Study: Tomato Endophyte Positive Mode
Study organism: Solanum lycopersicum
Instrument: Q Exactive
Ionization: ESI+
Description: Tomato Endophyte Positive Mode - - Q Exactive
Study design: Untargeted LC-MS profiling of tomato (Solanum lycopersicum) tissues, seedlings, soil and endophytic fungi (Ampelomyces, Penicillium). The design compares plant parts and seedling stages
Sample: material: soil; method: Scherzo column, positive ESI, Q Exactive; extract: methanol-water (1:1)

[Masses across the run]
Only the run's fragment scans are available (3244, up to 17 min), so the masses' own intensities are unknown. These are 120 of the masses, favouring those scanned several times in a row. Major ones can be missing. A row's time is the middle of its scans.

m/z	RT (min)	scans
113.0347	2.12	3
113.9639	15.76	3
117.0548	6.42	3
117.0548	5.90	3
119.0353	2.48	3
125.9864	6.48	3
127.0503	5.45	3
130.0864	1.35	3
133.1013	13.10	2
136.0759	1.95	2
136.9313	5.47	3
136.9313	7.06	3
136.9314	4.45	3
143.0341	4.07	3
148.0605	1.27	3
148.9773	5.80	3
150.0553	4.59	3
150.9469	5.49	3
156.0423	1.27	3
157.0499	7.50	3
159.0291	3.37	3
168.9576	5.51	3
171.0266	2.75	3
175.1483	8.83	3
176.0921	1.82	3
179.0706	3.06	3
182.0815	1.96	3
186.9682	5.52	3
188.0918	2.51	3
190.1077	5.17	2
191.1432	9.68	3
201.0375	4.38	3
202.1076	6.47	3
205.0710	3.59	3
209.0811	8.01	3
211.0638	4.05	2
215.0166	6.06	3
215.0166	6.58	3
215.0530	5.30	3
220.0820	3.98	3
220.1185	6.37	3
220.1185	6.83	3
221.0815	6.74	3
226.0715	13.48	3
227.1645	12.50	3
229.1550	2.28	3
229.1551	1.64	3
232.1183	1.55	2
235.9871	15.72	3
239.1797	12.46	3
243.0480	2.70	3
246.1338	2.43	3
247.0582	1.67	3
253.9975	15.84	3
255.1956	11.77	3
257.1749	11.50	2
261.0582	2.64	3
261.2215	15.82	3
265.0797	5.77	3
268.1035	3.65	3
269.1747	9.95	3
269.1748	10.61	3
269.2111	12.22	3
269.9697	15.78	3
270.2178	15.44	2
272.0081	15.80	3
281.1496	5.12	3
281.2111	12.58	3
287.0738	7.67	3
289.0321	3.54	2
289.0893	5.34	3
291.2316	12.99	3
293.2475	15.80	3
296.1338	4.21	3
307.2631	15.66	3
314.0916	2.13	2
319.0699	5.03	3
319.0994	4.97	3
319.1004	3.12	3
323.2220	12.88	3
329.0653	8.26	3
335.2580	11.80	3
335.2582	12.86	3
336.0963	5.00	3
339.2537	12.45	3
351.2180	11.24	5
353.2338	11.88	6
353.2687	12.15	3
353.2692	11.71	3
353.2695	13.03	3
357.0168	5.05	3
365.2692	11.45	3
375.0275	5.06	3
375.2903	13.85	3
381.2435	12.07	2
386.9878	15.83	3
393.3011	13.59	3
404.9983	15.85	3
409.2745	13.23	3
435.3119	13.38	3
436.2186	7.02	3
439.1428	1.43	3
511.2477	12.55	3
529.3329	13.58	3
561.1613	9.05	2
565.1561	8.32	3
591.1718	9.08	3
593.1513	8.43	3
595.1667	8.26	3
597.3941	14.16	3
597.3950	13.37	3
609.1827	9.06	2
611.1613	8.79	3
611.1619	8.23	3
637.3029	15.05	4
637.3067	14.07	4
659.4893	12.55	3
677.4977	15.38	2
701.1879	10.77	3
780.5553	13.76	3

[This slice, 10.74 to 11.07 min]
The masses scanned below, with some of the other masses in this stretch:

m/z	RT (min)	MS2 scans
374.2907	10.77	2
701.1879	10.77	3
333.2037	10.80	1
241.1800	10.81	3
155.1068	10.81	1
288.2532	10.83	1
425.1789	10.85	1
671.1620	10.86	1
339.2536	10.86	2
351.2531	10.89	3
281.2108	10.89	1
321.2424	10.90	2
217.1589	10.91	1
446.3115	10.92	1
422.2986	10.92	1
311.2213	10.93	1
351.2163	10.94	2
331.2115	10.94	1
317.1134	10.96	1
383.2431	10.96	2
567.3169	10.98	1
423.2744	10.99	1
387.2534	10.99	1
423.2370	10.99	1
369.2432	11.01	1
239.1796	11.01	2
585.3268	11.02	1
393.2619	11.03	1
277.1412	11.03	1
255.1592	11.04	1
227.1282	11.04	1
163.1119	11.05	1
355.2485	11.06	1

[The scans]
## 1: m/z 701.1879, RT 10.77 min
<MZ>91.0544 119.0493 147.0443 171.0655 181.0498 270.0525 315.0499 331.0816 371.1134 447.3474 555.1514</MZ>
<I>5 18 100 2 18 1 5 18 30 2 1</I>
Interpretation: Formula candidates: C37H33O14+ 0.53. Top candidate: [M+H]+ of C37H32O14. Under C37H33O14+: assigned product ions: 371.1134 C20H19O7+, 331.0816 C17H15O7+, 315.0499 C16H11O7+, 181.0498 C9H9O4+, 147.0443 C9H7O2+, 119.0493 C8H7O+, 91.0544 C7H7+. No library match.

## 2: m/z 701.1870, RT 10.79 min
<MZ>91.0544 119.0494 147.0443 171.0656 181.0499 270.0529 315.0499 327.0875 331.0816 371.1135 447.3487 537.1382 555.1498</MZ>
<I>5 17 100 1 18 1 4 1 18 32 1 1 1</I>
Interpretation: Formula candidates: C37H33O14+ 0.59; C29H37N2O16S+ 0.12. Top candidate: [M+H]+ of C37H32O14. Under C37H33O14+: assigned ions: 371.1135 C20H19O7+, 331.0816 C17H15O7+, 315.0499 C16H11O7+, 181.0499 C9H9O4+, 147.0443 C9H7O2+, 119.0494 C8H7O+, 91.0544 C7H7+. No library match.

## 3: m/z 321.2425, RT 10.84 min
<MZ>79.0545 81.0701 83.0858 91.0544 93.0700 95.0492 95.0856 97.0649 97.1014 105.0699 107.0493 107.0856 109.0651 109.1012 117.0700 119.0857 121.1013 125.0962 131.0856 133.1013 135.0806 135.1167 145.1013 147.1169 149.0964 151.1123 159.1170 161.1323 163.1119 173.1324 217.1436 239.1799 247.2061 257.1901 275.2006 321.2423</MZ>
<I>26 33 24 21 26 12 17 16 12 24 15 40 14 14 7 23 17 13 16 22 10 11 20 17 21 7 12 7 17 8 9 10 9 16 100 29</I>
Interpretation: A weak lead: FA 18:4;O ethyl ester, C20H32O3, [M+H]+.
Assigned peaks: m/z 79.0545 C6H7+; m/z 81.0701 C6H9+; m/z 83.0858 C6H11+; m/z 91.0544 C7H7+; m/z 93.0700 C7H9+; m/z 95.0492 C6H7O+; m/z 95.0856 C7H11+; m/z 97.0649 C6H9O+; m/z 97.1014 C7H13+; m/z 105.0699 C8H9+; m/z 107.0493 C7H7O+; m/z 107.0856 C8H11+; m/z 109.0651 C7H9O+; m/z 109.1012 C8H13+; m/z 117.0700 C9H9+; m/z 119.0857 C9H11+; m/z 121.1013 C9H13+; m/z 125.0962 C8H13O+; m/z 131.0856 C10H11+; m/z 133.1013 C10H13+; m/z 135.0806 C9H11O+; m/z 135.1167 C10H15+; m/z 145.1013 C11H13+; m/z 147.1169 C11H15+; m/z 149.0964 C10H13O+; m/z 151.1123 C10H15O+; m/z 159.1170 C12H15+; m/z 161.1323 C12H17+; m/z 163.1119 C11H15O+; m/z 173.1324 C13H17+; m/z 239.1799 C18H23+; m/z 247.2061 C17H27O+ (C3H6O2 lost); m/z 257.1901 C18H25O+; m/z 275.2006 C18H27O2+ (C2H6O lost); m/z 321.2423 C20H33O3+ precursor

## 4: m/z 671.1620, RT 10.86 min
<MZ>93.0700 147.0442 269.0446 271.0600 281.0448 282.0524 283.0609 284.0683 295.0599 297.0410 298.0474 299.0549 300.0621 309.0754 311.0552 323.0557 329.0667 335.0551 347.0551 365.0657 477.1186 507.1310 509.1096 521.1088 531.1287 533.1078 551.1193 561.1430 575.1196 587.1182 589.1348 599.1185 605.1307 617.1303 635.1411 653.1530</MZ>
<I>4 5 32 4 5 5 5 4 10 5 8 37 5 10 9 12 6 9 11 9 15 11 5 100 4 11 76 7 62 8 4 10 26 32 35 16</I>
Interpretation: Ion formula probably C32H31O16+.
Assigned peaks: m/z 147.0442 C9H7O2+; m/z 269.0446 C15H9O5+; m/z 271.0600 C15H11O5+; m/z 281.0448 C16H9O5+; m/z 283.0609 C16H11O5+; m/z 295.0599 C17H11O5+; m/z 297.0410 C16H9O6+; m/z 299.0549 C16H11O6+; m/z 309.0754 C18H13O5+; m/z 311.0552 C17H11O6+; m/z 323.0557 C18H11O6+; m/z 329.0667 C17H13O7+; m/z 335.0551 C19H11O6+; m/z 347.0551 C20H11O6+; m/z 365.0657 C20H13O7+; m/z 477.1186 C26H21O9+; m/z 507.1310 C27H23O10+; m/z 509.1096 C26H21O11+; m/z 521.1088 C27H21O11+; m/z 533.1078 C28H21O11+; m/z 551.1193 C28H23O12+; m/z 575.1196 C30H23O12+; m/z 587.1182 C31H23O12+; m/z 599.1185 C32H23O12+; m/z 605.1307 C31H25O13+; m/z 617.1303 C32H25O13+ (3 H2O lost); m/z 635.1411 C32H27O14+ (2 H2O lost); m/z 653.1530 C32H29O15+ (H2O lost)

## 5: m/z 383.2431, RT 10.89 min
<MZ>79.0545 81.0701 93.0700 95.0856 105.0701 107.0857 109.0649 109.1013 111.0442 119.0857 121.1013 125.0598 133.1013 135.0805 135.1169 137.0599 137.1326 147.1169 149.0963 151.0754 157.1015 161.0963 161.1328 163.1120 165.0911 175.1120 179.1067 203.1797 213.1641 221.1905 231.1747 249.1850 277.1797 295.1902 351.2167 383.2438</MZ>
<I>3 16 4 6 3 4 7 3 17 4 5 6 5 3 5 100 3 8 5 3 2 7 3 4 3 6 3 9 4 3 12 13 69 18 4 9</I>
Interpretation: C21H35O6+; most likely C21H34O6 as [M+H]+. No structure assigned.
Assigned peaks: m/z 81.0701 C6H9+; m/z 93.0700 C7H9+; m/z 95.0856 C7H11+; m/z 107.0857 C8H11+; m/z 109.0649 C7H9O+; m/z 111.0442 C6H7O2+; m/z 119.0857 C9H11+; m/z 121.1013 C9H13+; m/z 125.0598 C7H9O2+; m/z 133.1013 C10H13+; m/z 135.1169 C10H15+; m/z 137.0599 C8H9O2+; m/z 147.1169 C11H15+; m/z 149.0963 C10H13O+; m/z 161.0963 C11H13O+; m/z 163.1120 C11H15O+; m/z 175.1120 C12H15O+; m/z 203.1797 C15H23+; m/z 231.1747 C16H23O+; m/z 249.1850 C16H25O2+; m/z 277.1797 C17H25O3+; m/z 295.1902 C17H27O4+ (C4H8O2 lost); m/z 383.2438 C21H35O6+ precursor

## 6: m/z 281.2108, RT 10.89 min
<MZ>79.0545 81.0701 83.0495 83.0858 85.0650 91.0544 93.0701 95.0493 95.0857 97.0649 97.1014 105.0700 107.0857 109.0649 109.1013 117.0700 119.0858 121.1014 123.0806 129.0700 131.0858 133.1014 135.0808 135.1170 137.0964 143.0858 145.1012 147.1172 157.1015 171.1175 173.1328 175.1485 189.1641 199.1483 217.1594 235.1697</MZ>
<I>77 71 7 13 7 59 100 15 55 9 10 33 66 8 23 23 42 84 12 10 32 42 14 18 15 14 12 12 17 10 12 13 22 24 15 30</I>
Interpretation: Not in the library, but it fragments like ilicic acid (C=C(C(=O)O)C1CCC2(C)CCCC(C)(O)C2C1) offset by +28.0313 = +C2H4. Likely C17H28O3, observed as [M+H]+. The formula is firmer than the structure.
Assigned peaks: m/z 79.0545 C6H7+; m/z 81.0701 C6H9+; m/z 85.0650 C5H9O+; m/z 91.0544 C7H7+; m/z 93.0701 C7H9+; m/z 95.0857 C7H11+; m/z 97.0649 C6H9O+; m/z 105.0700 C8H9+; m/z 107.0857 C8H11+; m/z 109.0649 C7H9O+; m/z 109.1013 C8H13+; m/z 117.0700 C9H9+; m/z 119.0858 C9H11+; m/z 121.1014 C9H13+; m/z 123.0806 C8H11O+; m/z 129.0700 C10H9+; m/z 131.0858 C10H11+; m/z 133.1014 C10H13+; m/z 135.0808 C9H11O+; m/z 135.1170 C10H15+; m/z 137.0964 C9H13O+; m/z 143.0858 C11H11+; m/z 145.1012 C11H13+; m/z 147.1172 C11H15+; m/z 175.1485 C13H19+; m/z 189.1641 C14H21+ (C3H8O3 lost); m/z 199.1483 C15H19+; m/z 217.1594 C15H21O+; m/z 235.1697 C15H23O2+ (C2H6O lost)

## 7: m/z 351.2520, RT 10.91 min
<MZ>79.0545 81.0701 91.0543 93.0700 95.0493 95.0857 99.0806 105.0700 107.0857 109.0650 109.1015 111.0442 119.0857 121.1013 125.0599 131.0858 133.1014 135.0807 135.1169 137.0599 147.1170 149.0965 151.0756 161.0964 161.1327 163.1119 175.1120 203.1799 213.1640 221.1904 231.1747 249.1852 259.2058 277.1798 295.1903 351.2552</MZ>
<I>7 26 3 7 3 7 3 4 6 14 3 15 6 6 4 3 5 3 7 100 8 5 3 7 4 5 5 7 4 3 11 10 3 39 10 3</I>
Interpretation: A weak lead: MG 18:4, C21H34O4, [M+H]+.
Assigned peaks: m/z 79.0545 C6H7+; m/z 81.0701 C6H9+; m/z 93.0700 C7H9+; m/z 95.0857 C7H11+; m/z 107.0857 C8H11+; m/z 109.0650 C7H9O+; m/z 111.0442 C6H7O2+; m/z 119.0857 C9H11+; m/z 121.1013 C9H13+; m/z 133.1014 C10H13+; m/z 135.1169 C10H15+; m/z 137.0599 C8H9O2+; m/z 147.1170 C11H15+; m/z 149.0965 C10H13O+; m/z 161.0964 C11H13O+; m/z 163.1119 C11H15O+; m/z 175.1120 C12H15O+; m/z 203.1799 C15H23+; m/z 231.1747 C16H23O+; m/z 249.1852 C16H25O2+; m/z 277.1798 C17H25O3+ (C4H10O lost); m/z 295.1903 C17H27O4+ (C4H8 lost); m/z 351.2552 C21H35O4+ precursor

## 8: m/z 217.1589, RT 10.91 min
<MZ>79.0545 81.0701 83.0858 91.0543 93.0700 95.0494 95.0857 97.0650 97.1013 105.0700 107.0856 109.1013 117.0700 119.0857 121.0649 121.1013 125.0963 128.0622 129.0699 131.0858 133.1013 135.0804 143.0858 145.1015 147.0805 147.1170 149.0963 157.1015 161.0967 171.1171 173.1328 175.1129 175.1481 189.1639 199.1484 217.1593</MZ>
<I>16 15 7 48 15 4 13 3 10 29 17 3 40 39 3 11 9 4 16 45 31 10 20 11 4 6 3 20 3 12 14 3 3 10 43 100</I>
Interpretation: Ion formula C15H21O+; adduct and structure open.
Assigned peaks: m/z 79.0545 C6H7+; m/z 81.0701 C6H9+; m/z 83.0858 C6H11+; m/z 91.0543 C7H7+; m/z 93.0700 C7H9+; m/z 95.0494 C6H7O+; m/z 95.0857 C7H11+; m/z 97.0650 C6H9O+; m/z 97.1013 C7H13+; m/z 105.0700 C8H9+; m/z 107.0856 C8H11+; m/z 109.1013 C8H13+; m/z 117.0700 C9H9+; m/z 119.0857 C9H11+ (C6H10O lost); m/z 121.0649 C8H9O+ (C7H12 lost); m/z 121.1013 C9H13+ (C6H8O lost); m/z 125.0963 C8H13O+ (C7H8 lost); m/z 129.0699 C10H9+ (C5H12O lost); m/z 131.0858 C10H11+ (C5H10O lost); m/z 133.1013 C10H13+ (C5H8O lost); m/z 135.0804 C9H11O+ (C6H10 lost); m/z 143.0858 C11H11+ (C4H10O lost); m/z 145.1015 C11H13+ (C4H8O lost); m/z 147.0805 C10H11O+ (C5H10 lost); m/z 147.1170 C11H15+ (C4H6O lost); m/z 149.0963 C10H13O+ (C5H8 lost); m/z 157.1015 C12H13+ (C3H8O lost); m/z 161.0967 C11H13O+ (C4H8 lost); m/z 171.1171 C13H15+ (C2H6O lost); m/z 173.1328 C13H17+ (C2H4O lost); m/z 175.1129 C12H15O+ (C3H6 lost); m/z 175.1481 C13H19+ (C2H2O lost); m/z 189.1639 C14H21+ (CO lost); m/z 199.1484 C15H19+ (H2O lost); m/z 217.1593 C15H21O+ precursor

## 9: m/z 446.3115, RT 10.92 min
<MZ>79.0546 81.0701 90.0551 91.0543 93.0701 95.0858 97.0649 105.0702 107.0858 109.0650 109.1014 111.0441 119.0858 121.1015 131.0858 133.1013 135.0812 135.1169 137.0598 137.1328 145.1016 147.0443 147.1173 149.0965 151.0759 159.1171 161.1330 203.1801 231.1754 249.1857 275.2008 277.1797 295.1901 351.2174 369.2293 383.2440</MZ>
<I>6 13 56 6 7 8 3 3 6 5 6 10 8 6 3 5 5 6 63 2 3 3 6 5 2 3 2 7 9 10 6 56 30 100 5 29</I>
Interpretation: Small ions: 149.0965 C10H13O+, 147.1173 C11H15+, 135.1169 C10H15+, 121.1015 C9H13+, 119.0858 C9H11+, 111.0441 C6H7O2+, 109.1014 C8H13+, 107.0858 C8H11+, 95.0858 C7H11+, 93.0701 C7H9+, 91.0543 C7H7+, 90.0551 C3H8NO2+, 81.0701 C6H9+, 79.0546 C6H7+. No confident formula. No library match.

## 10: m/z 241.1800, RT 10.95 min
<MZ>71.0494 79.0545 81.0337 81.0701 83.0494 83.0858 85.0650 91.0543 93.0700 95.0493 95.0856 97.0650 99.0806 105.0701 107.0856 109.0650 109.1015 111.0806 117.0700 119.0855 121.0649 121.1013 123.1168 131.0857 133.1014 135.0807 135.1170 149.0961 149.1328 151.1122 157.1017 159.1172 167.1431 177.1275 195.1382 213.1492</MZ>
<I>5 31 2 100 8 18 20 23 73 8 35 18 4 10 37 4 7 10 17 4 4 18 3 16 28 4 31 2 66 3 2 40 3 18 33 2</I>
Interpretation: A weak lead: FA 12:2;O ethyl ester, C14H24O3, [M+H]+.
Assigned peaks: m/z 71.0494 C4H7O+; m/z 79.0545 C6H7+; m/z 81.0701 C6H9+; m/z 83.0494 C5H7O+; m/z 83.0858 C6H11+; m/z 85.0650 C5H9O+; m/z 91.0543 C7H7+; m/z 93.0700 C7H9+; m/z 95.0493 C6H7O+; m/z 95.0856 C7H11+; m/z 97.0650 C6H9O+; m/z 99.0806 C6H11O+; m/z 105.0701 C8H9+; m/z 107.0856 C8H11+; m/z 109.0650 C7H9O+; m/z 109.1015 C8H13+; m/z 111.0806 C7H11O+; m/z 117.0700 C9H9+; m/z 119.0855 C9H11+; m/z 121.0649 C8H9O+; m/z 121.1013 C9H13+; m/z 131.0857 C10H11+; m/z 135.1170 C10H15+; m/z 149.1328 C11H17+ (C3H8O3 lost); m/z 159.1172 C12H15+; m/z 177.1275 C12H17O+; m/z 195.1382 C12H19O2+ (C2H6O lost)

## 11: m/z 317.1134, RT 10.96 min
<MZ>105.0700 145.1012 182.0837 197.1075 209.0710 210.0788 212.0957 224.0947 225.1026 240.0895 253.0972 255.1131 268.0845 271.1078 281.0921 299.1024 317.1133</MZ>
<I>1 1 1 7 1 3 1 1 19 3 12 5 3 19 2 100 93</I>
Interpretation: Ion formula C16H17N2O5+; adduct and structure open.
Assigned peaks: m/z 197.1075 C13H13N2+; m/z 225.1026 C14H13N2O+ (C2H4O4 lost); m/z 253.0972 C15H13N2O2+ (CH2O2 + H2O lost); m/z 255.1131 C15H15N2O2+ (CH2O3 lost); m/z 271.1078 C15H15N2O3+ (CH2O2 lost); m/z 299.1024 C16H15N2O4+ (H2O lost); m/z 317.1133 C16H17N2O5+ precursor

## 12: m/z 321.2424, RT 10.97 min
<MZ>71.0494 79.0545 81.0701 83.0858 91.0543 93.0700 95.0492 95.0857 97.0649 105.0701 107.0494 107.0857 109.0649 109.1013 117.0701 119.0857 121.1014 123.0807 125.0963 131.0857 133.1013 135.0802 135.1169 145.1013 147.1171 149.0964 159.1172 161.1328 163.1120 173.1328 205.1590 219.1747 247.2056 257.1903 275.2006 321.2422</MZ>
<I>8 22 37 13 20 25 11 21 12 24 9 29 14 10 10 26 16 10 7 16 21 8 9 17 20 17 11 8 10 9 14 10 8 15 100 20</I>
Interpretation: A weak lead: FA 18:4;O ethyl ester, C20H32O3, [M+H]+.
Assigned peaks: m/z 71.0494 C4H7O+; m/z 79.0545 C6H7+; m/z 81.0701 C6H9+; m/z 83.0858 C6H11+; m/z 91.0543 C7H7+; m/z 93.0700 C7H9+; m/z 95.0492 C6H7O+; m/z 95.0857 C7H11+; m/z 97.0649 C6H9O+; m/z 105.0701 C8H9+; m/z 107.0494 C7H7O+; m/z 107.0857 C8H11+; m/z 109.0649 C7H9O+; m/z 109.1013 C8H13+; m/z 117.0701 C9H9+; m/z 119.0857 C9H11+; m/z 121.1014 C9H13+; m/z 123.0807 C8H11O+; m/z 125.0963 C8H13O+; m/z 131.0857 C10H11+; m/z 133.1013 C10H13+; m/z 135.0802 C9H11O+; m/z 135.1169 C10H15+; m/z 145.1013 C11H13+; m/z 147.1171 C11H15+; m/z 149.0964 C10H13O+; m/z 159.1172 C12H15+; m/z 161.1328 C12H17+; m/z 163.1120 C11H15O+; m/z 173.1328 C13H17+; m/z 205.1590 C14H21O+; m/z 219.1747 C15H23O+; m/z 247.2056 C17H27O+ (C3H6O2 lost); m/z 257.1903 C18H25O+; m/z 275.2006 C18H27O2+ (C2H6O lost); m/z 321.2422 C20H33O3+ precursor

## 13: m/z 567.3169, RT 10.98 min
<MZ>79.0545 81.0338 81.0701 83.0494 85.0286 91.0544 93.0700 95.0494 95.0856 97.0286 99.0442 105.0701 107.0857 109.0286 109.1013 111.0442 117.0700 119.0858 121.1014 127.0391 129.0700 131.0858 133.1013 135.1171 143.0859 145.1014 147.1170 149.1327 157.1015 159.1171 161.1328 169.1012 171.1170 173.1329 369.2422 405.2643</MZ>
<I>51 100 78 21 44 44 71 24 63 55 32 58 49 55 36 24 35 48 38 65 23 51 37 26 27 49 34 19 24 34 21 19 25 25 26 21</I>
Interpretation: Ion formula C30H47O10+; adduct and structure open.
Assigned peaks: m/z 79.0545 C6H7+; m/z 81.0338 C5H5O+; m/z 81.0701 C6H9+; m/z 83.0494 C5H7O+; m/z 85.0286 C4H5O2+; m/z 91.0544 C7H7+; m/z 93.0700 C7H9+; m/z 95.0494 C6H7O+; m/z 95.0856 C7H11+; m/z 97.0286 C5H5O2+; m/z 99.0442 C5H7O2+; m/z 105.0701 C8H9+; m/z 107.0857 C8H11+; m/z 109.0286 C6H5O2+; m/z 109.1013 C8H13+; m/z 111.0442 C6H7O2+; m/z 117.0700 C9H9+; m/z 119.0858 C9H11+; m/z 121.1014 C9H13+; m/z 127.0391 C6H7O3+; m/z 129.0700 C10H9+; m/z 131.0858 C10H11+; m/z 133.1013 C10H13+; m/z 135.1171 C10H15+; m/z 143.0859 C11H11+; m/z 145.1014 C11H13+; m/z 147.1170 C11H15+; m/z 149.1327 C11H17+; m/z 157.1015 C12H13+; m/z 159.1171 C12H15+; m/z 161.1328 C12H17+; m/z 169.1012 C13H13+; m/z 171.1170 C13H15+; m/z 173.1329 C13H17+; m/z 369.2422 C24H33O3+; m/z 405.2643 C24H37O5+

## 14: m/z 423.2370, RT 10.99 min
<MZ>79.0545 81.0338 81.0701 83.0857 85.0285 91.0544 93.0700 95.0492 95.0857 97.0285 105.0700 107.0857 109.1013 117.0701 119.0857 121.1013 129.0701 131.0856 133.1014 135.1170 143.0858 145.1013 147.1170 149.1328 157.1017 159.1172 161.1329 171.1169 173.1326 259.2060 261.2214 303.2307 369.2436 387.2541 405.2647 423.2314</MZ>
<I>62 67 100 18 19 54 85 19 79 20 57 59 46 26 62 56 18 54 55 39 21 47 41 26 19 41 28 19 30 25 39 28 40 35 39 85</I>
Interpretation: Small ions: 173.1326 C13H17+, 171.1169 C13H15+, 161.1329 C12H17+, 159.1172 C12H15+, 157.1017 C12H13+, 149.1328 C11H17+, 147.1170 C11H15+, 145.1013 C11H13+, 143.0858 C11H11+, 135.1170 C10H15+, 133.1014 C10H13+, 131.0856 C10H11+, 129.0701 C10H9+, 121.1013 C9H13+, 119.0857 C9H11+, 117.0701 C9H9+, 109.1013 C8H13+, 107.0857 C8H11+, 105.0700 C8H9+, 97.0285 C5H5O2+, 95.0857 C7H11+, 95.0492 C6H7O+, 93.0700 C7H9+, 91.0544 C7H7+, 85.0285 C4H5O2+, 83.0857 C6H11+, 81.0701 C6H9+, 81.0338 C5H5O+, 79.0545 C6H7+. Possible markers: 91.0544 (benzyl or tropylium). Formula candidates: C23H35O7+ 0.29. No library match.

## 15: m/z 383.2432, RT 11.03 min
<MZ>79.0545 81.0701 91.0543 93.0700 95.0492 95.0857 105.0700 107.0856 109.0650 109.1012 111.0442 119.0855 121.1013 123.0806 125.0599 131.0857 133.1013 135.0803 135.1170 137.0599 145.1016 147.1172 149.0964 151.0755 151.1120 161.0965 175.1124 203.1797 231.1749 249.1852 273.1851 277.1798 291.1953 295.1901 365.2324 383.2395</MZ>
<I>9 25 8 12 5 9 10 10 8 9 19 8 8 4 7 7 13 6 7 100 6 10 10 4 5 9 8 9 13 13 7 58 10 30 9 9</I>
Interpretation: Ion formula C21H35O6+; adduct and structure open.
Assigned peaks: m/z 79.0545 C6H7+; m/z 81.0701 C6H9+; m/z 91.0543 C7H7+; m/z 93.0700 C7H9+; m/z 95.0492 C6H7O+; m/z 95.0857 C7H11+; m/z 105.0700 C8H9+; m/z 107.0856 C8H11+; m/z 109.0650 C7H9O+; m/z 109.1012 C8H13+; m/z 111.0442 C6H7O2+; m/z 119.0855 C9H11+; m/z 121.1013 C9H13+; m/z 123.0806 C8H11O+; m/z 125.0599 C7H9O2+; m/z 131.0857 C10H11+; m/z 133.1013 C10H13+; m/z 135.0803 C9H11O+; m/z 135.1170 C10H15+; m/z 137.0599 C8H9O2+; m/z 145.1016 C11H13+; m/z 147.1172 C11H15+; m/z 149.0964 C10H13O+; m/z 151.0755 C9H11O2+; m/z 151.1120 C10H15O+; m/z 161.0965 C11H13O+; m/z 175.1124 C12H15O+; m/z 203.1797 C15H23+; m/z 231.1749 C16H23O+; m/z 249.1852 C16H25O2+; m/z 273.1851 C18H25O2+; m/z 277.1798 C17H25O3+; m/z 291.1953 C18H27O3+ (C3H8O3 lost); m/z 295.1901 C17H27O4+ (C4H8O2 lost); m/z 365.2324 C21H33O5+ (H2O lost); m/z 383.2395 C21H35O6+ precursor

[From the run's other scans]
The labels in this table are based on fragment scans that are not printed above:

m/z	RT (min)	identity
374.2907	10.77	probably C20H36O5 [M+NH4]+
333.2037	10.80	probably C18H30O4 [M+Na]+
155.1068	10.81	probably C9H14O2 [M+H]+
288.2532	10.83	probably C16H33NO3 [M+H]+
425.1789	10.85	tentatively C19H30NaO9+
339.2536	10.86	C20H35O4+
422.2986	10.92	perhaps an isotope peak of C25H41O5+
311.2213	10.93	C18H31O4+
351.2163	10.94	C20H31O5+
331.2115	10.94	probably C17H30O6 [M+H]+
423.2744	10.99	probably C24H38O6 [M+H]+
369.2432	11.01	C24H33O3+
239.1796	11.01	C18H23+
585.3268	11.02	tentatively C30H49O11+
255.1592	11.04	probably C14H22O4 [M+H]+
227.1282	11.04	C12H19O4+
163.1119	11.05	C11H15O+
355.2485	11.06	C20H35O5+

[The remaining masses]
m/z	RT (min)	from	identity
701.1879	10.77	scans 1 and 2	unlabelled
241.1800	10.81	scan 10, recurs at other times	tentatively FA 12:2;O ethyl ester, C14H24O3 [M+H]+ (perhaps background, or a peak's tail)
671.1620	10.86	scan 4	tentatively C32H31O16+
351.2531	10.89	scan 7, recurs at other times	tentatively MG 18:4, C21H34O4 [M+H]+ (perhaps background, or a peak's tail)
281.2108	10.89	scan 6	probably C17H28O3 [M+H]+
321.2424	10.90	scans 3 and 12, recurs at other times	tentatively FA 18:4;O ethyl ester, C20H32O3 [M+H]+ (perhaps background, or a peak's tail)
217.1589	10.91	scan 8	C15H21O+
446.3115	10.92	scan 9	unlabelled
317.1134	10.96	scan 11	C16H17N2O5+
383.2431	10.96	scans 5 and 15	probably C21H34O6 [M+H]+
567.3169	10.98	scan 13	C30H47O10+
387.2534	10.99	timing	probably [M+H-2H2O]+ of the molecule that gives 423.2744 (C24H38O6)
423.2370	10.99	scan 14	unlabelled
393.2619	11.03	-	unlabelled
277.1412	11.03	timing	probably [M+Na]+ of the molecule that gives 255.1592 (C14H22O4)

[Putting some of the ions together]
- At 10.99 min, 2 masses probably come from one molecule, C24H38O6: 423.2744 [M+H]+ and 387.2534 [M+H-2H2O]+.
- At 11.04 min, 2 masses probably come from one molecule, C14H22O4: 255.1592 [M+H]+ and 277.1412 [M+Na]+.